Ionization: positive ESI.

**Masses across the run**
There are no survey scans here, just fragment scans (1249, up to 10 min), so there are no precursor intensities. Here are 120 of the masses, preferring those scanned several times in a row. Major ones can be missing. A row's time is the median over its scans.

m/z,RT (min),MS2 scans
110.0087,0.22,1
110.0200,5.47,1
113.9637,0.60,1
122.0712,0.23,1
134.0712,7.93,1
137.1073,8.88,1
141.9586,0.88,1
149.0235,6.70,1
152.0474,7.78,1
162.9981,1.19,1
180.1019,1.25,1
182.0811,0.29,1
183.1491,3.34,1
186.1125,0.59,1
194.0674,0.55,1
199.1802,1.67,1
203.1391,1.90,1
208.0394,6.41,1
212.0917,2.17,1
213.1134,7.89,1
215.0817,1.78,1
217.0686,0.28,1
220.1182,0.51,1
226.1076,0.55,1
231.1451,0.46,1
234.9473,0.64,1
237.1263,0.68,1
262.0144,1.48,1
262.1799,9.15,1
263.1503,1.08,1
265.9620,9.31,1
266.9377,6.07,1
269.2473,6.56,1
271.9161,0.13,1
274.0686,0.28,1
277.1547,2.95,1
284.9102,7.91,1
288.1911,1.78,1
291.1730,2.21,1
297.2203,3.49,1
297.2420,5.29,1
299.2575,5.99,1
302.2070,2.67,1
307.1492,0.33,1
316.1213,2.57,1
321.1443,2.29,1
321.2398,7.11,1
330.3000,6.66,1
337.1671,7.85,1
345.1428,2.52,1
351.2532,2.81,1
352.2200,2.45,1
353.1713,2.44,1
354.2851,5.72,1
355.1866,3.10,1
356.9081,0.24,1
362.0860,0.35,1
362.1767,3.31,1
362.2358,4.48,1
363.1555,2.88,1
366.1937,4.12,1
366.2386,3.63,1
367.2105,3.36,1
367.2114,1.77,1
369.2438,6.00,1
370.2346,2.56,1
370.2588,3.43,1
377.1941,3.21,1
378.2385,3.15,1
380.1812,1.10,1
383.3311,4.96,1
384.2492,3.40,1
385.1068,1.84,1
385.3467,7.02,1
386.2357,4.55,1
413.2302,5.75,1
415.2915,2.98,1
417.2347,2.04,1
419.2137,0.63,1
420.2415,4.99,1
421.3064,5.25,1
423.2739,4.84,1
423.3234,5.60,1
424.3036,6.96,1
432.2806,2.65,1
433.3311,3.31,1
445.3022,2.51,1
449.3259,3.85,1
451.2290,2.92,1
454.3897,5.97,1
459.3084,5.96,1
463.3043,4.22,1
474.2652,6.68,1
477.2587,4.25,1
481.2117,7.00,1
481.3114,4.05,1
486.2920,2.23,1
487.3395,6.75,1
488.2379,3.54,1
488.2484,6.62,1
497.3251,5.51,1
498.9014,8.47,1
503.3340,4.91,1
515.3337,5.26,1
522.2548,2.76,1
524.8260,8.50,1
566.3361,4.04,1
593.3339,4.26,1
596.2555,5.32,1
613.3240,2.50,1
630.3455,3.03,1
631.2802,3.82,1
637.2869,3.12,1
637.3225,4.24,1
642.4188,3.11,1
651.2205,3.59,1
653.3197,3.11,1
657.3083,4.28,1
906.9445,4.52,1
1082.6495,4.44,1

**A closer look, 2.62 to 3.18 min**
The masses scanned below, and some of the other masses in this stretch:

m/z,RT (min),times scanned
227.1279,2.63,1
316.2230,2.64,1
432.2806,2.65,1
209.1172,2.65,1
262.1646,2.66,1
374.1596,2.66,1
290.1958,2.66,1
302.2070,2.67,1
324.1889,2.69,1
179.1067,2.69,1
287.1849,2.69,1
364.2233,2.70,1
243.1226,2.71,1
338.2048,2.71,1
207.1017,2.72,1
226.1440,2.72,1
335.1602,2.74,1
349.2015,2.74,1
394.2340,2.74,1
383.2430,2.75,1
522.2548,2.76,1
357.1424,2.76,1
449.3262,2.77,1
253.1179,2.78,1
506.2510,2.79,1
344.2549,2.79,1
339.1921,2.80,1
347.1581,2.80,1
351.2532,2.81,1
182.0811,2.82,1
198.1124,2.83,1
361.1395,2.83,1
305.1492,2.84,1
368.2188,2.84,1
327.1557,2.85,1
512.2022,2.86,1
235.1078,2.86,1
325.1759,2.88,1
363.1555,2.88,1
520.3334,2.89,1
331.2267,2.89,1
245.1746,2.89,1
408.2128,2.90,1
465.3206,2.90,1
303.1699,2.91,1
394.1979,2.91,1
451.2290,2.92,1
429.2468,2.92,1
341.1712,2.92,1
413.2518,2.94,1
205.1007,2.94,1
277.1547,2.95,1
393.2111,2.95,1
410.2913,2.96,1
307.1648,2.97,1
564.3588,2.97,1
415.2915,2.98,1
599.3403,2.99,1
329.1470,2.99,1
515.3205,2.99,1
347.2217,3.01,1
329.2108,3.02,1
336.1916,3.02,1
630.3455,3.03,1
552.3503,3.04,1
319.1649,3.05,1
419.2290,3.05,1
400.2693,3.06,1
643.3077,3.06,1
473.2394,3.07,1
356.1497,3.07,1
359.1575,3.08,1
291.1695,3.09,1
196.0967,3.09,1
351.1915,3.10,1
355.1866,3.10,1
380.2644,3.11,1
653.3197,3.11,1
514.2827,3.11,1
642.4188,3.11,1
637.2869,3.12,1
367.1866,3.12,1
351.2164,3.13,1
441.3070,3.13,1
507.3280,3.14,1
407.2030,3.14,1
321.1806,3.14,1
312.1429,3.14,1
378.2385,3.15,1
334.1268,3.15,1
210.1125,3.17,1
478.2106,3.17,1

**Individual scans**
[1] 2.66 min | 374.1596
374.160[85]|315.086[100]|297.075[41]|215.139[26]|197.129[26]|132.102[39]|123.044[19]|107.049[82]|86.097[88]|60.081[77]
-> Ion C20H24NO6+, likely [M+H]+ of C20H23NO6; structure open.
Annotated peaks:
- 60.081 C3H10N+
- 86.097 C5H12N+
- 107.049 C7H7O+
- 123.044 C7H7O2+
- 132.102 C6H14NO2+
- 297.075 C17H13O5+
- 315.086 C17H15O6+ (loss of C3H9N)
- 374.160 C20H24NO6+ precursor

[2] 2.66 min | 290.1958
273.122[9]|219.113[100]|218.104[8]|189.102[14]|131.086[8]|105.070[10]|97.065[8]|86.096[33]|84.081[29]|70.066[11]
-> Small ions: 131.086 C10H11+, 97.065 C6H9O+, 86.096 C5H12N+, 84.081 C5H10N+, 70.066 C4H8N+. Possible markers: 86.096 (leucine or isoleucine immonium), 84.081 (lysine or pipecolate immonium). Formula: undetermined. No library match.

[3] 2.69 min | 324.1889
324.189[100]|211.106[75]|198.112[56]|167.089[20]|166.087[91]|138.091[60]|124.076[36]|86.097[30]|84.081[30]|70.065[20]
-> Tentative composition C14H27N3NaO4+.
Annotated peaks:
- 70.065 C4H8N+
- 84.081 C5H10N+
- 86.097 C5H12N+
- 124.076 C7H10NO+
- 138.091 C8H12NO+
- 166.087 C9H12NO2+
- 198.112 C10H16NO3+
- 211.106 C8H16N2NaO3+
- 324.189 C14H27N3NaO4+ precursor

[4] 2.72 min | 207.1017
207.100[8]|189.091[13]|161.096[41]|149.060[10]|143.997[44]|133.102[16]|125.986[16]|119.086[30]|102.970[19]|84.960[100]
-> The ion is C12H15O3+. Much of the strong signal is not assigned to this ion.

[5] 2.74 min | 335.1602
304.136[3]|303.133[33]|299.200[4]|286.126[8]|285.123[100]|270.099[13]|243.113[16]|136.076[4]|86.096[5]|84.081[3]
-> Ion C17H23N2O5+, likely [M+H]+ of C17H22N2O5; structure open.
Annotated peaks:
- 86.096 C5H12N+
- 243.113 C14H15N2O2+ (loss of C3H8O3)
- 270.099 C15H14N2O3+•
- 285.123 C16H17N2O3+
- 303.133 C16H19N2O4+ (loss of CH4O)

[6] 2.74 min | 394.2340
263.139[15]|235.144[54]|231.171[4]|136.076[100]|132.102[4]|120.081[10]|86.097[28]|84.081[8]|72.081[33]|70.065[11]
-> Ion C20H32N3O5+, likely [M+H]+ of C20H31N3O5; structure open.
Annotated peaks:
- 70.065 C4H8N+
- 72.081 C4H10N+
- 84.081 C5H10N+
- 86.097 C5H12N+
- 120.081 C8H10N+
- 136.076 C8H10NO+
- 235.144 C13H19N2O2+
- 263.139 C14H19N2O3+
Structure candidates for C20H31N3O5 [M+H]+, most likely first:
- Tyr-Val-Leu, CC(C)CC(NC(=O)C(NC(=O)C(N)Cc1ccc(O)cc1)C(C)C)C(=O)O (0.07)
- Val-Tyr-Ile, CCC(C)C(NC(=O)C(Cc1ccc(O)cc1)NC(=O)C(N)C(C)C)C(=O)O (0.03)
- something else (0.90)

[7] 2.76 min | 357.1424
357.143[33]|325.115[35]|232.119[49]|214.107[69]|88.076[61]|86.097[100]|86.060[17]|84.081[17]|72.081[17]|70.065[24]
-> Elutes with scan 5, and together they fit one molecule, C17H22N2O5, as [M+H]+ there and [M+Na]+ here. The ion is then C17H22N2NaO5+.
Annotated peaks:
- 70.065 C4H8N+
- 72.081 C4H10N+
- 84.081 C5H10N+
- 86.060 C4H8NO+
- 86.097 C5H12N+
- 88.076 C4H10NO+
- 214.107 C10H16NO4+
- 232.119 C10H18NO5+
- 325.115 C16H18N2NaO4+ (loss of CH4O)
- 357.143 C17H22N2NaO5+ precursor

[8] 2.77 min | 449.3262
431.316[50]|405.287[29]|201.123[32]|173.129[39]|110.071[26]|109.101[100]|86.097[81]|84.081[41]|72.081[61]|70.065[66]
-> Mass differences fit H2O to 431.316. Small ions: 173.129 C8H17N2O2+, 110.071 C5H8N3+, 109.101 C8H13+, 86.097 C5H12N+, 84.081 C5H10N+, 72.081 C4H10N+, 70.065 C4H8N+. Possible markers: 110.071 (histidine immonium), 86.097 (leucine or isoleucine immonium), 84.081 (lysine or pipecolate immonium). Formula: undetermined. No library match.

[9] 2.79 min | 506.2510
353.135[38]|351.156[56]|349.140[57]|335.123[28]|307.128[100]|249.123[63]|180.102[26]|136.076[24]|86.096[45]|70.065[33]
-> Small ions: 136.076 C8H10NO+, 86.096 C5H12N+, 70.065 C4H8N+. Possible markers: 136.076 (tyrosine immonium), 86.096 (leucine or isoleucine immonium), 70.065 (proline immonium). Formula: undetermined. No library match.

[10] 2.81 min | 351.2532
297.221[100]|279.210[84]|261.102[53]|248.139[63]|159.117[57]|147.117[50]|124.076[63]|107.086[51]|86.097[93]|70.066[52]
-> Mass differences fit 3 H2O to 297.221. Small ions: 159.117 C12H15+, 147.117 C11H15+, 124.076 C7H10NO+, 107.086 C8H11+, 86.097 C5H12N+, 70.066 C4H8N+. Possible markers: 86.097 (leucine or isoleucine immonium), 70.066 (proline immonium). Formula: undetermined. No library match.

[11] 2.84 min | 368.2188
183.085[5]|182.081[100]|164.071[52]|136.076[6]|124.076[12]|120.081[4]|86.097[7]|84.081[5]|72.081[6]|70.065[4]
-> Tentative composition C18H30N3O5+. This ion alone may not settle the call.
Annotated peaks:
- 70.065 C4H8N+
- 72.081 C4H10N+
- 84.081 C5H10N+
- 86.097 C5H12N+
- 124.076 C7H10NO+
- 136.076 C8H10NO+
- 164.071 C9H10NO2+
- 182.081 C9H12NO3+

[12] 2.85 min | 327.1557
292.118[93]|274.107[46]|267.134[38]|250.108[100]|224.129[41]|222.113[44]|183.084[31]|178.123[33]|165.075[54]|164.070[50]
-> Mass differences fit H2O + NH3 to 292.118, C2H4O2 to 267.134. Formula: undetermined. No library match.

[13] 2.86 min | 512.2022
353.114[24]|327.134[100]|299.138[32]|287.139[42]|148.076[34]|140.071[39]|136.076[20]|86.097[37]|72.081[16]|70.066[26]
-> Tentative composition C26H30N3O8+.
Annotated peaks:
- 70.066 C4H8N+
- 72.081 C4H10N+
- 86.097 C5H12N+
- 136.076 C8H10NO+
- 140.071 C7H10NO2+
- 148.076 C9H10NO+
- 287.139 C16H19N2O3+
- 299.138 C17H19N2O3+
- 327.134 C18H19N2O4+
- 353.114 C19H17N2O5+

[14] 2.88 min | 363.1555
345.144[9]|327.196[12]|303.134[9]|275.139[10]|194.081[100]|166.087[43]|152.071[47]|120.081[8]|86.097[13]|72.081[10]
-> Ion C18H23N2O6+, likely [M+H]+ of C18H22N2O6; structure open.
Annotated peaks:
- 72.081 C4H10N+
- 86.097 C5H12N+
- 120.081 C8H10N+
- 152.071 C8H10NO2+
- 166.087 C9H12NO2+
- 194.081 C10H12NO3+
- 275.139 C15H19N2O3+ (loss of C3H4O3)
- 303.134 C16H19N2O4+ (loss of C2H4O2)
- 345.144 C18H21N2O5+ (loss of H2O)

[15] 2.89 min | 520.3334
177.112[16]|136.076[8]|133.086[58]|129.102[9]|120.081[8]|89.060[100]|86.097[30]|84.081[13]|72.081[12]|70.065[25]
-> Tentative composition C22H50NO12+. Class: Organooxygen compounds.
Annotated peaks:
- 89.060 C4H9O2+
- 133.086 C6H13O3+
- 177.112 C8H17O4+

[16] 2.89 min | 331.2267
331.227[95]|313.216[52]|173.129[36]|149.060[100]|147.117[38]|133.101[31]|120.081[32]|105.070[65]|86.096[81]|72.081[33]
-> Mass differences fit H2O to 313.216. Small ions: 147.117 C11H15+, 133.101 C10H13+, 120.081 C8H10N+, 105.070 C8H9+, 86.096 C5H12N+, 72.081 C4H10N+. Possible markers: 120.081 (phenylalanine immonium), 86.096 (leucine or isoleucine immonium). Formula: undetermined. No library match.

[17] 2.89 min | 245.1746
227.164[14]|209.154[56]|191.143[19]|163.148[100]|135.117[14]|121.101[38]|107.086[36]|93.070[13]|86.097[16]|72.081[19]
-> Mass differences fit H2O to 227.164, 2 H2O to 209.154, 3 H2O to 191.143. Small ions: 86.097 C5H12N+, 72.081 C4H10N+. Possible markers: 86.097 (leucine or isoleucine immonium). Formula: undetermined. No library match.

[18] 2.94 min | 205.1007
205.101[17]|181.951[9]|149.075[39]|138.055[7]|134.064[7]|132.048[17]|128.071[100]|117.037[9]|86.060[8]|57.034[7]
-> Ion C8H17N2O2S+, likely [M+H]+ of C8H16N2O2S; structure open. Class: Carboxylic acids and derivatives.
Annotated peaks:
- 57.034 C3H5O+
- 86.060 C4H8NO+
- 117.037 C5H9OS+ (loss of C3H8N2O)
- 128.071 C6H10NO2+ (loss of C2H7NS)
- 132.048 C5H10NOS+ (loss of C3H7NO)
- 134.064 C5H12NOS+ (loss of C3H5NO)
- 149.075 C5H13N2OS+ (loss of C3H4O)
- 205.101 C8H17N2O2S+ precursor
Structure candidates for C8H16N2O2S [M+H]+, most likely first:
- CCC(=O)NCCC(=O)NCCS (in silico) (0.10)
- something else (0.90)

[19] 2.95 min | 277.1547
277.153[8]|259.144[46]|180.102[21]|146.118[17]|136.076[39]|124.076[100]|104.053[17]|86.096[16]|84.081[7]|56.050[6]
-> Ion C15H21N2O3+, likely [M+H]+ of C15H20N2O3; structure open.
Annotated peaks:
- 56.050 C3H6N+
- 84.081 C5H10N+
- 86.096 C5H12N+
- 124.076 C7H10NO+
- 136.076 C8H10NO+
- 146.118 C7H16NO2+
- 180.102 C10H14NO2+ (loss of C5H7NO)
- 259.144 C15H19N2O2+ (loss of H2O)
- 277.153 C15H21N2O3+ precursor

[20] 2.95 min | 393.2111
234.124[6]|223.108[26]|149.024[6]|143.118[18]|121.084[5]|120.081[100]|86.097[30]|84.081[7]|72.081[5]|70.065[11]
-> Ion C19H29N4O5+, likely [M+H]+ of C19H28N4O5; structure open. Class: Polypeptides.
Annotated peaks:
- 70.065 C4H8N+
- 72.081 C4H10N+
- 84.081 C5H10N+
- 86.097 C5H12N+
- 120.081 C8H10N+
- 143.118 C7H15N2O+
- 149.024 C8H5O3+
- 223.108 C11H15N2O3+
- 234.124 C12H16N3O2+

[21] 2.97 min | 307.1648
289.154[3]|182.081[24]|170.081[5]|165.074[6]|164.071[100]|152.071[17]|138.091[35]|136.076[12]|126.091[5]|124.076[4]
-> The ion is C16H23N2O4+.
Annotated peaks:
- 126.091 C7H12NO+
- 136.076 C8H10NO+
- 138.091 C8H12NO+
- 152.071 C8H10NO2+
- 164.071 C9H10NO2+
- 170.081 C8H12NO3+
- 182.081 C9H12NO3+

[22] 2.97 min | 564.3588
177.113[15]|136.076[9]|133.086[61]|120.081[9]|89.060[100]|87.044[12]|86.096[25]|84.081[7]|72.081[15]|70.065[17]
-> The ion is C24H54NO13+.
Annotated peaks:
- 87.044 C4H7O2+
- 89.060 C4H9O2+
- 133.086 C6H13O3+
- 177.113 C8H17O4+

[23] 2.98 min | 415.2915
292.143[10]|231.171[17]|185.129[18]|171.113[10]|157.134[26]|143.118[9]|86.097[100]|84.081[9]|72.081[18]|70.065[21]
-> Ion C20H39N4O5+, likely [M+H]+ of C20H38N4O5; structure open. Class: Polypeptides.
Annotated peaks:
- 70.065 C4H8N+
- 72.081 C4H10N+
- 84.081 C5H10N+
- 86.097 C5H12N+
- 143.118 C7H15N2O+
- 157.134 C8H17N2O+
- 171.113 C8H15N2O2+
- 185.129 C9H17N2O2+
- 231.171 C11H23N2O3+
Structure candidates for C20H38N4O5 [M+H]+, most likely first:
- CCC(C)C(NC(=O)C(NC(=O)C(NC(=O)C(C)N)C(C)CC)C(C)C)C(=O)O (in silico) (0.07)
- CCC(C)C(NC(=O)C(C)N)C(=O)NC(C(=O)NC(CC(C)C)C(=O)O)C(C)C (in silico) (0.03)
- something else (0.90)

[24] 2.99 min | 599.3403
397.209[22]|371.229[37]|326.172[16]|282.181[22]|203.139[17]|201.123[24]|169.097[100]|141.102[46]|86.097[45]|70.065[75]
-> Ion C27H47N6O9+, likely [M+H]+ of C27H46N6O9; structure open. Class: Polypeptides.
Annotated peaks:
- 70.065 C4H8N+
- 86.097 C5H12N+
- 141.102 C7H13N2O+
- 169.097 C8H13N2O2+
- 201.123 C9H17N2O3+
- 203.139 C9H19N2O3+
- 282.181 C14H24N3O3+
- 326.172 C15H24N3O5+
- 397.209 C18H29N4O6+

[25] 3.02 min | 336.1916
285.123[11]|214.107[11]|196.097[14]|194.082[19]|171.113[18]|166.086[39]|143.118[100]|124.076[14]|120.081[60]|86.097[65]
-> Ion C17H26N3O4+, likely [M+H]+ of C17H25N3O4; structure open.
Annotated peaks:
- 86.097 C5H12N+
- 120.081 C8H10N+
- 124.076 C7H10NO+
- 143.118 C7H15N2O+
- 166.086 C9H12NO2+
- 171.113 C8H15N2O2+
- 194.082 C10H12NO3+
- 196.097 C10H14NO3+
- 214.107 C10H16NO4+
Structure candidates for C17H25N3O4 [M+H]+, most likely first:
- Gly-Ile-Phe, CCC(C)C(NC(=O)CN)C(=O)NC(Cc1ccccc1)C(=O)O (0.49)
- Gly-Leu-Phe, CC(C)CC(NC(=O)CN)C(=O)NC(Cc1ccccc1)C(=O)O (0.25)
- something else (0.26)

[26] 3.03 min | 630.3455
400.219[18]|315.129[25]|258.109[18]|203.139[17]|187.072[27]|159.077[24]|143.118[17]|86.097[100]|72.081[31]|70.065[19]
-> Ion C27H48N7O10+, likely [M+H]+ of C27H47N7O10; structure open.
Annotated peaks:
- 70.065 C4H8N+
- 72.081 C4H10N+
- 86.097 C5H12N+
- 143.118 C7H15N2O+
- 159.077 C6H11N2O3+
- 187.072 C7H11N2O4+
- 203.139 C9H19N2O3+
- 258.109 C10H16N3O5+

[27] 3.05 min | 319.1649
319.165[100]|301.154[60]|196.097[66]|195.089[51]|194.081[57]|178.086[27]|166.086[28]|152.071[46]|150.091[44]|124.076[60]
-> The ion is C17H23N2O4+.
Annotated peaks:
- 124.076 C7H10NO+
- 150.091 C9H12NO+
- 152.071 C8H10NO2+
- 166.086 C9H12NO2+
- 178.086 C10H12NO2+
- 194.081 C10H12NO3+
- 195.089 C10H13NO3+•
- 196.097 C10H14NO3+
- 301.154 C17H21N2O3+ (loss of H2O)
- 319.165 C17H23N2O4+ precursor

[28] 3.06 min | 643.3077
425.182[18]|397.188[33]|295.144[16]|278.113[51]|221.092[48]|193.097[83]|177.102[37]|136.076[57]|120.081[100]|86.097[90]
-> Ion C31H43N6O9+, likely [M+H]+ of C31H42N6O9; structure open. Class: Polypeptides.
Annotated peaks:
- 86.097 C5H12N+
- 120.081 C8H10N+
- 136.076 C8H10NO+
- 177.102 C10H13N2O+
- 193.097 C10H13N2O2+
- 221.092 C11H13N2O3+
- 278.113 C13H16N3O4+
- 295.144 C18H19N2O2+

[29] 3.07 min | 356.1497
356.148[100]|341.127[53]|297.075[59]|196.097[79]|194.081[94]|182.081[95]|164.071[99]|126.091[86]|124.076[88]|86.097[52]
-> Precursor ion composition C20H22NO5+; no structure assigned.
Annotated peaks:
- 86.097 C5H12N+
- 124.076 C7H10NO+
- 126.091 C7H12NO+
- 164.071 C9H10NO2+
- 182.081 C9H12NO3+
- 194.081 C10H12NO3+
- 196.097 C10H14NO3+
- 341.127 C19H19NO5+•
- 356.148 C20H22NO5+ precursor

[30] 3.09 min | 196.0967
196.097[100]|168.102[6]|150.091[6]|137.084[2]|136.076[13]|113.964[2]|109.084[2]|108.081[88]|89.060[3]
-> The ion is C10H14NO3+.
Annotated peaks:
- 108.081 C7H10N+ (loss of C3H4O3)
- 136.076 C8H10NO+ (loss of C2H4O2)
- 150.091 C9H12NO+ (loss of CH2O2)
- 168.102 C9H14NO2+ (loss of CO)
- 196.097 C10H14NO3+ precursor

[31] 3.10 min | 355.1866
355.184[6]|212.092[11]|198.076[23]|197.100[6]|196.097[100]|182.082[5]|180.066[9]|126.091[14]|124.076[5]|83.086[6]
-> Tentative composition C20H28NaO4+. This ion alone may not settle the call. Much of the strong signal is not assigned to this ion.

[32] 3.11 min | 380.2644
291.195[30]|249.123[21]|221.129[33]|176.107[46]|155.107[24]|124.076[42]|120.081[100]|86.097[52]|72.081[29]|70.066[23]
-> Tentative composition C18H38NO7+. A better scan would help confirm this.
Annotated peaks:
- 155.107 C9H15O2+
- 176.107 C11H14NO+
- 291.195 C18H27O3+

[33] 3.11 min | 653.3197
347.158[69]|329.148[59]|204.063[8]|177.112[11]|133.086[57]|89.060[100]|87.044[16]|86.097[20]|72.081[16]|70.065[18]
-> Small ions: 133.086 C6H13O3+, 89.060 C4H9O2+, 87.044 C4H7O2+, 86.097 C5H12N+, 72.081 C4H10N+, 70.065 C4H8N+. Possible markers: 133.086 (polyethylene glycol unit), 89.060 (polyethylene glycol unit), 86.097 (leucine or isoleucine immonium). Formula: undetermined. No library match.

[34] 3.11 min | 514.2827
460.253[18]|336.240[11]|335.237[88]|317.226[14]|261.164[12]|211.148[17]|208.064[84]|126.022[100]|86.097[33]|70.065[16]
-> The ion is C26H44NO7S+. Class: Steroids and steroid derivatives.
Annotated peaks:
- 70.065 C4H8N+
- 86.097 C5H12N+
- 126.022 C2H8NO3S+
- 208.064 C7H14NO4S+
- 211.148 C16H19+
- 261.164 C20H21+
- 317.226 C24H29+
- 335.237 C24H31O+
- 460.253 C26H38NO4S+ (loss of 3 H2O)

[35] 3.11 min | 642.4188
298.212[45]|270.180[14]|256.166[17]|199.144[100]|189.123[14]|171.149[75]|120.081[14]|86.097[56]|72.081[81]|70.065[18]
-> Ion C30H56N7O8+, likely [M+H]+ of C30H55N7O8; structure open. Class: Polypeptides.
Annotated peaks:
- 70.065 C4H8N+
- 72.081 C4H10N+
- 86.097 C5H12N+
- 120.081 C8H10N+
- 171.149 C9H19N2O+
- 189.123 C8H17N2O3+
- 199.144 C10H19N2O2+
- 256.166 C12H22N3O3+
- 298.212 C15H28N3O3+

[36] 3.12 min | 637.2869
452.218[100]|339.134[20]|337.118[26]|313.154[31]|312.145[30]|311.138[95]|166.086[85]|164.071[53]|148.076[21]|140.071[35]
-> Ion C33H41N4O9+, likely [M+H]+ of C33H40N4O9; structure open.
Annotated peaks:
- 140.071 C7H10NO2+
- 148.076 C9H10NO+
- 164.071 C9H10NO2+
- 166.086 C9H12NO2+
- 311.138 C18H19N2O3+
- 312.145 C15H22NO6+
- 313.154 C18H21N2O3+
- 337.118 C19H17N2O4+
- 339.134 C19H19N2O4+
- 452.218 C25H30N3O5+
Structure candidates for C33H40N4O9 [M+H]+, most likely first:
- CC1=C(CCC(=O)O)C(=Cc2[nH]c(CC3NC(=O)C(C(O)CO)=C3C)c(C)c2CCC(=O)O)N=C1C=C1NC(=O)C(C)=C1CCO (in silico) (0.06)
- Cc1c(C=O)[nH]c(Cc2[nH]c3c(c2C)C(=O)C(C(=O)O)C3c2[nH]c(CC3NC(=O)C(CO)C3C)c(C)c2CCC(=O)O)c1CCO (in silico) (0.04)
- something else (0.90)

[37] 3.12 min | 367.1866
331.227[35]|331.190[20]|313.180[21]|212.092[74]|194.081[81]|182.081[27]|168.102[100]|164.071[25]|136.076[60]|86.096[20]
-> Tentative composition C18H27N2O6+. This ion alone may not settle the call.
Annotated peaks:
- 86.096 C5H12N+
- 136.076 C8H10NO+
- 164.071 C9H10NO2+
- 168.102 C9H14NO2+
- 182.081 C9H12NO3+
- 194.081 C10H12NO3+
- 212.092 C10H14NO4+

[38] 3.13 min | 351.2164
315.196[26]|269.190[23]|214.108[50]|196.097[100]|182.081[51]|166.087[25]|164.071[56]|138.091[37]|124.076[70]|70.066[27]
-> Mass differences fit 2 H2O to 315.196. Small ions: 138.091 C8H12NO+, 124.076 C7H10NO+, 70.066 C4H8N+. Possible markers: 70.066 (proline immonium). Formula: undetermined. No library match.

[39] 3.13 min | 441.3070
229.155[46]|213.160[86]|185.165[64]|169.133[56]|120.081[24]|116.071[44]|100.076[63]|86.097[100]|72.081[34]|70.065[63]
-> Ion C22H41N4O5+, likely [M+H]+ of C22H40N4O5; structure open.
Annotated peaks:
- 70.065 C4H8N+
- 72.081 C4H10N+
- 86.097 C5H12N+
- 100.076 C5H10NO+
- 116.071 C5H10NO2+
- 120.081 C8H10N+
- 169.133 C9H17N2O+
- 185.165 C10H21N2O+
- 213.160 C11H21N2O2+
- 229.155 C11H21N2O3+

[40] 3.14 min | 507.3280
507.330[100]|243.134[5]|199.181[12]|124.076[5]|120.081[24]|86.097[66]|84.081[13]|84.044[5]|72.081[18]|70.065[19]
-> Small ions: 124.076 C7H10NO+, 120.081 C8H10N+, 86.097 C5H12N+, 84.081 C5H10N+, 84.044 C4H6NO+, 72.081 C4H10N+, 70.065 C4H8N+. Possible markers: 120.081 (phenylalanine immonium), 86.097 (leucine or isoleucine immonium), 84.081 (lysine or pipecolate immonium). Formula candidates: C24H47N2O9+ 0.33. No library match.

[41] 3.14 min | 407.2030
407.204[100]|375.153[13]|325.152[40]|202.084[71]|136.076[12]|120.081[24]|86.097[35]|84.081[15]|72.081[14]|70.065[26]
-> Formula candidates: C17H31N2O9+ 0.52. Top candidate: [M+H]+ of C17H30N2O9. Assuming C17H31N2O9+: assigned product ions: 136.076 C8H10NO+, 120.081 C8H10N+, 86.097 C5H12N+, 84.081 C5H10N+, 72.081 C4H10N+, 70.065 C4H8N+. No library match.

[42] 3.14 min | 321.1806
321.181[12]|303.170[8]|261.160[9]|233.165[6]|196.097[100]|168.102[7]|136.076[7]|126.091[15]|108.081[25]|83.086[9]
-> Tentative composition C17H25N2O4+.
Annotated peaks:
- 83.086 C6H11+
- 108.081 C7H10N+
- 126.091 C7H12NO+
- 136.076 C8H10NO+
- 168.102 C9H14NO2+
- 196.097 C10H14NO3+
- 233.165 C14H21N2O+ (loss of C3H4O3)
- 261.160 C15H21N2O2+ (loss of C2H4O2)
- 303.170 C17H23N2O3+ (loss of H2O)
- 321.181 C17H25N2O4+ precursor

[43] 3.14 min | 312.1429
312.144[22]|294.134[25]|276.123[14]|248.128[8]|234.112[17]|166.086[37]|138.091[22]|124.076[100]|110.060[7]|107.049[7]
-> The ion is C15H22NO6+.
Annotated peaks:
- 107.049 C7H7O+
- 110.060 C6H8NO+
- 124.076 C7H10NO+
- 138.091 C8H12NO+
- 166.086 C9H12NO2+
- 234.112 C13H16NO3+ (loss of C2H6O3)
- 248.128 C14H18NO3+ (loss of CH2O2 + H2O)
- 276.123 C15H18NO4+ (loss of 2 H2O)
- 294.134 C15H20NO5+ (loss of H2O)
- 312.144 C15H22NO6+ precursor

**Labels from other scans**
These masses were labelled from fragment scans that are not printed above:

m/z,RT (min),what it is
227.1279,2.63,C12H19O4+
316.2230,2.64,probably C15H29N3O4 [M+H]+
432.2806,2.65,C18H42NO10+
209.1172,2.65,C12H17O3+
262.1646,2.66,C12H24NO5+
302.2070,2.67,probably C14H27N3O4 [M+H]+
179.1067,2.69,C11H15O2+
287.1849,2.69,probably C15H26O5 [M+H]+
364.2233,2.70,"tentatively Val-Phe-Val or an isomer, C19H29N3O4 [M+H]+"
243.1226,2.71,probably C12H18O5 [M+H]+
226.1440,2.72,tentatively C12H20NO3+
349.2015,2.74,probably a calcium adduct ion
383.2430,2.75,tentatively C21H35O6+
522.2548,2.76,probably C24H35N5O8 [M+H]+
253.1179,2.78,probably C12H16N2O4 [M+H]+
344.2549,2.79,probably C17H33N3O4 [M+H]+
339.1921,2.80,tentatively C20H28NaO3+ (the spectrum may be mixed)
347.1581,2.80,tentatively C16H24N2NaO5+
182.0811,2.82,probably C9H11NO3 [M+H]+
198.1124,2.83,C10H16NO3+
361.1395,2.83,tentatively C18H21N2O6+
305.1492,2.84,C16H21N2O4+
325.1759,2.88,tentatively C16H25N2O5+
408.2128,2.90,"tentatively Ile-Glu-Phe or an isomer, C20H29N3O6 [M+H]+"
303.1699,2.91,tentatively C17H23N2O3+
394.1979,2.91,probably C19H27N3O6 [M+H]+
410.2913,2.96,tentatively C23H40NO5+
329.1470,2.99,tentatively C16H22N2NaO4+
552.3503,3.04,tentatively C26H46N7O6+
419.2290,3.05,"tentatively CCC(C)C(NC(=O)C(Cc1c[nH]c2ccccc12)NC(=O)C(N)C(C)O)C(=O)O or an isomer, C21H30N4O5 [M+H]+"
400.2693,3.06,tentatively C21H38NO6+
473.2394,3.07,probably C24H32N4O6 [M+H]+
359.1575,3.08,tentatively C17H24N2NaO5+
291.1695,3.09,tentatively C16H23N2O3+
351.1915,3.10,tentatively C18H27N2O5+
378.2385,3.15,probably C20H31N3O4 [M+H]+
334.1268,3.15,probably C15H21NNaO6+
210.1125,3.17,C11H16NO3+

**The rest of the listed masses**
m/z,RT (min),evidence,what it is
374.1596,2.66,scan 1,probably C20H23NO6 [M+H]+
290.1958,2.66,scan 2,not assigned
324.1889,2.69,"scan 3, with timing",probably [M+Na]+ of the molecule that gives 302.2070 (C14H27N3O4)
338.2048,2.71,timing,probably [M+Na]+ of the molecule that gives 316.2230 (C15H29N3O4)
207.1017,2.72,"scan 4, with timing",probably [M+H-2H2O]+ of the molecule that gives 243.1226 (C12H18O5)
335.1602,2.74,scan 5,probably C17H22N2O5 [M+H]+
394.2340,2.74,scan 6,probably C20H31N3O5 [M+H]+
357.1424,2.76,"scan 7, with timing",probably [M+Na]+ of the molecule that gives 335.1602 (C17H22N2O5)
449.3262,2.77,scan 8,not assigned
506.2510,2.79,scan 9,not assigned
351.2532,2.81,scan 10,not assigned
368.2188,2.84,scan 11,tentatively C18H30N3O5+
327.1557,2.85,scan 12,not assigned
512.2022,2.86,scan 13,tentatively C26H30N3O8+
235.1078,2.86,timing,probably [M+H-H2O]+ of the molecule that gives 253.1179 (C12H16N2O4)
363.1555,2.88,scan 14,probably C18H22N2O6 [M+H]+
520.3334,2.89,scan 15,tentatively C22H50NO12+
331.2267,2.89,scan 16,not assigned
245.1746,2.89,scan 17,not assigned
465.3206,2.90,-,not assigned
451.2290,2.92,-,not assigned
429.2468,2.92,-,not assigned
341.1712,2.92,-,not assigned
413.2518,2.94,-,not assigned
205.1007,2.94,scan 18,probably C8H16N2O2S [M+H]+
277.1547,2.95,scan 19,probably C15H20N2O3 [M+H]+
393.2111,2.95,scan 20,probably C19H28N4O5 [M+H]+
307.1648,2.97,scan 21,C16H23N2O4+
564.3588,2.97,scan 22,C24H54NO13+
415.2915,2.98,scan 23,probably C20H38N4O5 [M+H]+
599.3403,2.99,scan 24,probably C27H46N6O9 [M+H]+
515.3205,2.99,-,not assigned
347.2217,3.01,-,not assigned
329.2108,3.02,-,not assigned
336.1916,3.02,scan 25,probably C17H25N3O4 [M+H]+
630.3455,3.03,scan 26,probably C27H47N7O10 [M+H]+
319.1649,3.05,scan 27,C17H23N2O4+
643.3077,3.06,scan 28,probably C31H42N6O9 [M+H]+
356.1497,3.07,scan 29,C20H22NO5+
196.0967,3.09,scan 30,C10H14NO3+
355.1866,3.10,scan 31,tentatively C20H28NaO4+ (the spectrum may be mixed)
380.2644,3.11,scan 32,tentatively C18H38NO7+
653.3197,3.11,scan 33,not assigned
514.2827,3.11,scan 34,C26H44NO7S+
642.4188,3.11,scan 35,probably C30H55N7O8 [M+H]+
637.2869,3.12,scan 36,probably C33H40N4O9 [M+H]+
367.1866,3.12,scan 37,tentatively C18H27N2O6+
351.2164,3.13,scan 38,not assigned
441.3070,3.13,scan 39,probably C22H40N4O5 [M+H]+
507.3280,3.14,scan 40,not assigned
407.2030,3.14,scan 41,not assigned
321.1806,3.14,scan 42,tentatively C17H25N2O4+
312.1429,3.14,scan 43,C15H22NO6+
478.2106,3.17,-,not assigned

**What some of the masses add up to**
- At 2.64 min, 2 masses probably come from one molecule, C15H29N3O4: 316.2230 [M+H]+ and 338.2048 [M+Na]+.
- At 2.67 min, 2 masses probably come from one molecule, C14H27N3O4: 302.2070 [M+H]+ and 324.1889 [M+Na]+.
- At 2.71 min, 2 masses probably come from one molecule, C12H18O5: 243.1226 [M+H]+ and 207.1017 [M+H-2H2O]+.
- At 2.74 min, 2 masses probably come from one molecule, C17H22N2O5: 335.1602 [M+H]+ and 357.1424 [M+Na]+.
- At 2.78 min, 2 masses probably come from one molecule, C12H16N2O4: 253.1179 [M+H]+ and 235.1078 [M+H-H2O]+.